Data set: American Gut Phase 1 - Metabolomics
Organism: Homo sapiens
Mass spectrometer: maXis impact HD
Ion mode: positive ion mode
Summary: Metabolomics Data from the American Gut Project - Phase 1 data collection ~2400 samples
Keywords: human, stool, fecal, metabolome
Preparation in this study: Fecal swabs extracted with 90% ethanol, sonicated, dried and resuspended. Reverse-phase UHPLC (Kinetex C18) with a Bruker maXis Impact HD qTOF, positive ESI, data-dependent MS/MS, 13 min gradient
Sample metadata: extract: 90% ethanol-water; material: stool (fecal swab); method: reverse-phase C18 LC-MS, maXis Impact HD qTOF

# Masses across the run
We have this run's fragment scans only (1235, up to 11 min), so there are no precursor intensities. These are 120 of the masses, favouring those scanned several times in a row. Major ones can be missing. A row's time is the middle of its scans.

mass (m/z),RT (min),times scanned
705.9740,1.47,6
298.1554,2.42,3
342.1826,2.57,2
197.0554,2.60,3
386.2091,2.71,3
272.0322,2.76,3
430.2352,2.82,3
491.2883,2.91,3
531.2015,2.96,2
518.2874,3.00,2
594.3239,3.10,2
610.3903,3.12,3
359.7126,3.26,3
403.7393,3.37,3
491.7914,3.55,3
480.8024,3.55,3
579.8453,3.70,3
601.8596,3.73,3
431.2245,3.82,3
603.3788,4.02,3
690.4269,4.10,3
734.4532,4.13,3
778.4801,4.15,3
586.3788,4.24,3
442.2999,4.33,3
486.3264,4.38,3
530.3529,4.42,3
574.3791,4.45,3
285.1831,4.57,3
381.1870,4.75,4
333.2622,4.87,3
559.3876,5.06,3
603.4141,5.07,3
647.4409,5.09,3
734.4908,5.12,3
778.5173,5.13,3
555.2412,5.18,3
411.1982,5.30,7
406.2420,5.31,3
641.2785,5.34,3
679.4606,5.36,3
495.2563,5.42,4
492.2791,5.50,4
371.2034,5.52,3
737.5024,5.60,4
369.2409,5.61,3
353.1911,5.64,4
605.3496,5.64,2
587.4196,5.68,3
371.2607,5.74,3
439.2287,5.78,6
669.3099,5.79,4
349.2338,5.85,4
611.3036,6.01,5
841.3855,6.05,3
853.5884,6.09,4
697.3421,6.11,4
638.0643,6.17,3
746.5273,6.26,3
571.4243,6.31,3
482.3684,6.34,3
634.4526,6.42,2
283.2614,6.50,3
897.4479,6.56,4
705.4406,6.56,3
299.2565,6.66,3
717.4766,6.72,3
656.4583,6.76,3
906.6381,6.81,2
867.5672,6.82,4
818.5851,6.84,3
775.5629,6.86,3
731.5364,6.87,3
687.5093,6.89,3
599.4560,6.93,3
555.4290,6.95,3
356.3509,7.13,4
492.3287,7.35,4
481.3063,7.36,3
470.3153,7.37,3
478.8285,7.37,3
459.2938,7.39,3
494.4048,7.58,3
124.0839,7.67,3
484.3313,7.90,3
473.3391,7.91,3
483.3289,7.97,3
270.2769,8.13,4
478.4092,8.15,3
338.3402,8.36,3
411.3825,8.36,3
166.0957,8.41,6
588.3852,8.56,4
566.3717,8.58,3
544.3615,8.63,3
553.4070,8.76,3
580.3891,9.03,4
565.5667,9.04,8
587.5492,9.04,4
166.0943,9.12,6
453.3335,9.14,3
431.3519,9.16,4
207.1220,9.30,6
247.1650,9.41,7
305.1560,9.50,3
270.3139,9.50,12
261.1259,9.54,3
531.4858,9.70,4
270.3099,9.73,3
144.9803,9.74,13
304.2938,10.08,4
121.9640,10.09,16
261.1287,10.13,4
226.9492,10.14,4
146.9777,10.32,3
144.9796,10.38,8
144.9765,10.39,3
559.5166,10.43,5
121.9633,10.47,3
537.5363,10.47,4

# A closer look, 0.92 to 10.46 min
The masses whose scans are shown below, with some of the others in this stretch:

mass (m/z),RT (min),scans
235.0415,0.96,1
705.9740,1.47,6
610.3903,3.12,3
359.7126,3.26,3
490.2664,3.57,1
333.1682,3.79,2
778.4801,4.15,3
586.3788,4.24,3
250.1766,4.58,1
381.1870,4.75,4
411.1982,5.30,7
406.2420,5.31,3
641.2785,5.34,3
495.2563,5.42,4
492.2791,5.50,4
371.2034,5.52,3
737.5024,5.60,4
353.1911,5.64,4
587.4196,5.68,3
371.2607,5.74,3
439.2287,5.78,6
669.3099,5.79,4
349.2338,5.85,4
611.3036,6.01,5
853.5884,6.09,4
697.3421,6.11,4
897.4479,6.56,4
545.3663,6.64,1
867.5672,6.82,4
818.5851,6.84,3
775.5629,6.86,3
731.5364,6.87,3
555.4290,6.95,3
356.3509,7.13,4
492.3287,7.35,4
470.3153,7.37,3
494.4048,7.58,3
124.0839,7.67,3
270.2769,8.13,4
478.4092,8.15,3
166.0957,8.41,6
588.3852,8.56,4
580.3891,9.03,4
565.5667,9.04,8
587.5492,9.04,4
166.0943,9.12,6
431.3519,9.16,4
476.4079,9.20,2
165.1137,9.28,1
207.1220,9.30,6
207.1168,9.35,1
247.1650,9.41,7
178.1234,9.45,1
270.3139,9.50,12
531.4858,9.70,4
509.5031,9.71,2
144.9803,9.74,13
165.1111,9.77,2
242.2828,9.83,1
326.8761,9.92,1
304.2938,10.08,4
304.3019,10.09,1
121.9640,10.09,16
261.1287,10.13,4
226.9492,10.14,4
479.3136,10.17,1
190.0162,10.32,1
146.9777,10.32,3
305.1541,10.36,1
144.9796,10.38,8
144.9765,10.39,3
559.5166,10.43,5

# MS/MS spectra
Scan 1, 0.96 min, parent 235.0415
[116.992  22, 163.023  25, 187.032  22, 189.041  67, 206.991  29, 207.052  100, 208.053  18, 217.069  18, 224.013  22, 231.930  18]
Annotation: Unassigned.

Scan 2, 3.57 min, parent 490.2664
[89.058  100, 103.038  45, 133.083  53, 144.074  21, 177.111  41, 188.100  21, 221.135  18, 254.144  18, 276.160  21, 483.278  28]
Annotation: No confident match or formula.

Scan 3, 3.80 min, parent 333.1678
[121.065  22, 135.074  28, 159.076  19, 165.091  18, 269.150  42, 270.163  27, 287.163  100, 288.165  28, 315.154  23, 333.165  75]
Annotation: Losses from the precursor: CH2O2 + H2O to 269.150. Low-mass fragments fit 159.076 C6H11N2O3+.

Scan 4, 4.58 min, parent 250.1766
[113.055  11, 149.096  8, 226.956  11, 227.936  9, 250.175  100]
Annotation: Best ion formula, uncertain: C13H25NNaO2+. Another ion of the same compound would help confirm this.

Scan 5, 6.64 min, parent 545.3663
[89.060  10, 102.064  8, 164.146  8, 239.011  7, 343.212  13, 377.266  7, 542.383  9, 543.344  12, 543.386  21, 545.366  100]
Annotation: Low-mass fragments fit 89.060 C4H9O2+. Often a marker: 89.060 (polyethylene glycol unit); isomers are possible.

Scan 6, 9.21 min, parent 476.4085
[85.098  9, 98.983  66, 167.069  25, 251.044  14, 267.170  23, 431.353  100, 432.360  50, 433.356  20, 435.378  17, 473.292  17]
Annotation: Best ion formula, uncertain: C30H54NO3+. (p = 0.66).
Annotated peaks: m/z 167.069 C9H11O3+; m/z 431.353 C28H47O3+; m/z 432.360 C28H48O3+•

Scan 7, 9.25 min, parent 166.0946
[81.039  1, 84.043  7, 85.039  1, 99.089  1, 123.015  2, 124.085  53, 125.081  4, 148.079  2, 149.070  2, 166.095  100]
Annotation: Ranked ion formulas (unconfirmed): C6H13N3NaO+, score 0.13. Low-mass fragments fit 125.081 C5H9N4+.

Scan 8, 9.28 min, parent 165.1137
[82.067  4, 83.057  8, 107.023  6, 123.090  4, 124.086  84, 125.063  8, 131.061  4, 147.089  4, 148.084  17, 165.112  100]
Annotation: Ion formula C8H13N4+; adduct and structure open. This scan alone may not settle the call.

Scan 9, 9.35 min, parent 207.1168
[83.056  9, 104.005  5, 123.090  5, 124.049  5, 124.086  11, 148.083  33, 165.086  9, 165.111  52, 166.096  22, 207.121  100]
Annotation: No annotation.

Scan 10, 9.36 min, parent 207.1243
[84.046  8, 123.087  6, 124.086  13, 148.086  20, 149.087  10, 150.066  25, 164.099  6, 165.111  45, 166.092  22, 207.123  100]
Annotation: Ion formula C10H15N4O+; adduct and structure open. This scan alone may not settle the call.

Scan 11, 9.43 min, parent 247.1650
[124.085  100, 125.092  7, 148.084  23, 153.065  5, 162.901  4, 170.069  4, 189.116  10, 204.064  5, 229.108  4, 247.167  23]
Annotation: Best ion formula, uncertain: C12H19N6+. This scan alone may not settle the call. Much of the strong signal is not assigned to this ion.

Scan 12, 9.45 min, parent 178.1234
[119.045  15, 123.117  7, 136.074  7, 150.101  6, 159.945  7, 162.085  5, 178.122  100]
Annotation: Ion formula C11H16NO+; adduct and structure open. This scan alone may not settle the call.

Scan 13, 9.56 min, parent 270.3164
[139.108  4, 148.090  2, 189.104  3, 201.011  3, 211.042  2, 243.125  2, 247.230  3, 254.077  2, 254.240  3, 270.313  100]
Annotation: Best ion formula, uncertain: C18H40N+. This scan alone may not settle the call.

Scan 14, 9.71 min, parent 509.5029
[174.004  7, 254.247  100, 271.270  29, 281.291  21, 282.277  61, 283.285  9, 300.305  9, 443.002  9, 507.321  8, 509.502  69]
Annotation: Best ion formula, uncertain: C32H65N2O2+. This scan alone may not settle the call. (p = 0.77).
Annotated peaks: m/z 254.247 C16H32NO+; m/z 282.277 C18H36NO+; m/z 509.502 precursor
Possible structures for C32H64N2O2 [M+H]+ (probability): N-[2-(tetradecanoylamino)ethyl]hexadecanamide, CCCCCCCCCCCCCCCC(=O)NCCNC(=O)CCCCCCCCCCCCC: 0.11; N-[4-(tetradecanoylamino)butyl]tetradecanamide, CCCCCCCCCCCCCC(=O)NCCCCNC(=O)CCCCCCCCCCCCC: 0.03; something else: 0.86

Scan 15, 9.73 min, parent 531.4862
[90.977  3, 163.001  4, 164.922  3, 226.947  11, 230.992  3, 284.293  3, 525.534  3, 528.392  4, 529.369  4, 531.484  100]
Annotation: Best ion formula, uncertain: C32H64N2NaO2+. Another ion of the same compound would help confirm this.

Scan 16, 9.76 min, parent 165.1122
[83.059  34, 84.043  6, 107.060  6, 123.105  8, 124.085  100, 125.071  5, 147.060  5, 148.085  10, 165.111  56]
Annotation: Low-mass fragments fit 107.060 C6H7N2+.

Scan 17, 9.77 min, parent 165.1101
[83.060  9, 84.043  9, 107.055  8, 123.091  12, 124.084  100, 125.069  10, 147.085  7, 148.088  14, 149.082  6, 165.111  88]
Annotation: Low-mass fragments fit 83.060 C4H7N2+.

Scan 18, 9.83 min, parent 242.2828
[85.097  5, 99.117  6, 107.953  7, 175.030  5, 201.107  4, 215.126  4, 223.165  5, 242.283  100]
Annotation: Ion formula C16H36N+; adduct and structure open. This scan alone may not settle the call.

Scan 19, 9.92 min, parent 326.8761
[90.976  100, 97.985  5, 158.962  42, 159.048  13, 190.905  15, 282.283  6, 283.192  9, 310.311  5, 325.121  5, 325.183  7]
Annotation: Probably not a sample metabolite as such: salt cluster ion, C2H6O6Cl2Na4K+. (p = 0.97)

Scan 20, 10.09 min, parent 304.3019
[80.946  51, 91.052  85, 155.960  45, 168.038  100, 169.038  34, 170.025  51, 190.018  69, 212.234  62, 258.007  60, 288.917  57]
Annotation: Best ion formula, uncertain: C21H38N+. This scan alone may not settle the call. Much of the strong signal is not assigned to this ion.

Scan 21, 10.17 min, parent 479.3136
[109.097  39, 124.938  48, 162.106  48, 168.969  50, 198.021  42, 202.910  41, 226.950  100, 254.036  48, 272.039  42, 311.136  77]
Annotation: Best ion formula, uncertain: C24H48O7P+. This scan alone may not settle the call.

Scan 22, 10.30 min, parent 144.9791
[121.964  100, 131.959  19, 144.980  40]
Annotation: Reads as inorganic or metal-containing ion. This scan alone may not settle the call. (p = 0.64)

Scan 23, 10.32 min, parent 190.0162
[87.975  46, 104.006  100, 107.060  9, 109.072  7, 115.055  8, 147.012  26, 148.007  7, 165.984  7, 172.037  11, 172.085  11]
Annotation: No confident match or formula.

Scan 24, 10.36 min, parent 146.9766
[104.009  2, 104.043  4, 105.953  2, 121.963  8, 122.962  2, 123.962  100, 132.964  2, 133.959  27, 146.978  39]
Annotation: Reads as inorganic or metal-containing ion. (p = 0.80)

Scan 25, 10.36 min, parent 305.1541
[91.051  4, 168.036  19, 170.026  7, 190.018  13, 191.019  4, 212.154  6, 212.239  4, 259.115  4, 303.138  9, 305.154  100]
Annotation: Best ion formula, uncertain: C16H22ClN4+. This scan alone may not settle the call.

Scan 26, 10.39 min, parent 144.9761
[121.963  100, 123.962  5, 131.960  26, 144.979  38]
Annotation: Reads as inorganic or metal-containing ion. (p = 0.80)

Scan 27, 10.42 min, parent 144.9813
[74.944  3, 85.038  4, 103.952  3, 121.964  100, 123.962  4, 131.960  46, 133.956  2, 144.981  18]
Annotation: Reads as inorganic or metal-containing ion. (p = 0.80)

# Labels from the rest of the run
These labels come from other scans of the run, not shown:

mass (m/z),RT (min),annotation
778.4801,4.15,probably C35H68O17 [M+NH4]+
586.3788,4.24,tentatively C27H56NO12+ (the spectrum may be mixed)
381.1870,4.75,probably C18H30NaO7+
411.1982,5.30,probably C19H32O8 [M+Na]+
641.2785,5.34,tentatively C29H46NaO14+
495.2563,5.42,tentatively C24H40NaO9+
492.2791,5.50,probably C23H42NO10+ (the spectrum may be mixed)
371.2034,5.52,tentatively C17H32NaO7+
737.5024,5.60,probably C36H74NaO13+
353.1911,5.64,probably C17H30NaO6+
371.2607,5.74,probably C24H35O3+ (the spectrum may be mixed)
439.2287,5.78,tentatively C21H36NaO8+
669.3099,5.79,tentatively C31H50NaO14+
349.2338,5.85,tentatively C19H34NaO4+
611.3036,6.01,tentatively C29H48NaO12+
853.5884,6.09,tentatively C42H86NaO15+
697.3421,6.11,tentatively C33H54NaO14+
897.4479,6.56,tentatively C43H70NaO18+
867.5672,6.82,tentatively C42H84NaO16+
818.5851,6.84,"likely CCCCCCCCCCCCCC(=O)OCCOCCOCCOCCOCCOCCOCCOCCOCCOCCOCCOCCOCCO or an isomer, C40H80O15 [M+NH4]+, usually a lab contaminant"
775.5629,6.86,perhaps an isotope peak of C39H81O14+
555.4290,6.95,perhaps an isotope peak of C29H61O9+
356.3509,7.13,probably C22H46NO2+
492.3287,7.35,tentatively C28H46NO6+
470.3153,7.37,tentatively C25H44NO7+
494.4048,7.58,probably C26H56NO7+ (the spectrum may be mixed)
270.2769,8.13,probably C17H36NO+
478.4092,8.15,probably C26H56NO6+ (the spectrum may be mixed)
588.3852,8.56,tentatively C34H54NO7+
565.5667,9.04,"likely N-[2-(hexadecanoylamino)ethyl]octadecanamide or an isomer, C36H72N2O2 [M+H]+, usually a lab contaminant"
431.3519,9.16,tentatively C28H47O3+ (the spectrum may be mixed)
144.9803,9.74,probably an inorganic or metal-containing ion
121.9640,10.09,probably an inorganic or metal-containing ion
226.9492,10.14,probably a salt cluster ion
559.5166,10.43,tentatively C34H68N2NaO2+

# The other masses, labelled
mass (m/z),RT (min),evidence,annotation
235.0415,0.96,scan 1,not assigned
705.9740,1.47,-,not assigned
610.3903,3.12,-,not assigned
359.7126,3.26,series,"probably a PEG-type polymer or detergent, in a series with steps of C2H4O"
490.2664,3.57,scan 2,not assigned
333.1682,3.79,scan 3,not assigned
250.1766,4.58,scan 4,tentatively C13H25NNaO2+
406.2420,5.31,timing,probably [M+NH4]+ of the molecule that gives 411.1982 (C19H32O8)
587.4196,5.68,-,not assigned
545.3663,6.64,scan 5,not assigned
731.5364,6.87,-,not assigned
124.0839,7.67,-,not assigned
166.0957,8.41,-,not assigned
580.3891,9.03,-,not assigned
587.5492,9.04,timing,"probably [M+Na]+ of the molecule that gives 565.5667 (likely N-[2-(hexadecanoylamino)ethyl]octadecanamide or an isomer), usually a lab contaminant"
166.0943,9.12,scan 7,not assigned
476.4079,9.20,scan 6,tentatively C30H54NO3+
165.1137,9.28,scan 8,probably C8H13N4+
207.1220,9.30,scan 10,probably C10H15N4O+
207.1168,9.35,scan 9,not assigned
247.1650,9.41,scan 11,tentatively C12H19N6+ (the spectrum may be mixed)
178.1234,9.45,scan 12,probably C11H16NO+
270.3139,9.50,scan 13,tentatively C18H40N+
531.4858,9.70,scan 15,tentatively C32H64N2NaO2+
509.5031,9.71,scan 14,tentatively C32H65N2O2+
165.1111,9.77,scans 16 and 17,not assigned
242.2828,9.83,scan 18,probably C16H36N+
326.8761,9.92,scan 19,probably a salt cluster ion
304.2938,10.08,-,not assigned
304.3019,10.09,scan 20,tentatively C21H38N+ (the spectrum may be mixed)
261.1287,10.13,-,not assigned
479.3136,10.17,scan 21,tentatively C24H48O7P+
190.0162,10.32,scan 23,not assigned
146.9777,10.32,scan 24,probably an inorganic or metal-containing ion
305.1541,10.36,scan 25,tentatively C16H22ClN4+
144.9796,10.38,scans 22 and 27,probably an inorganic or metal-containing ion
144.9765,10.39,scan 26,probably an inorganic or metal-containing ion

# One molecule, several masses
- At 5.30 min, 2 masses probably come from one molecule, C19H32O8: 411.1982 [M+Na]+ and 406.2420 [M+NH4]+.
- At 9.04 min, 2 masses probably come from one molecule, likely N-[2-(hexadecanoylamino)ethyl]octadecanamide or an isomer (C36H72N2O2), usually a lab contaminant: 565.5667 [M+H]+ and 587.5492 [M+Na]+.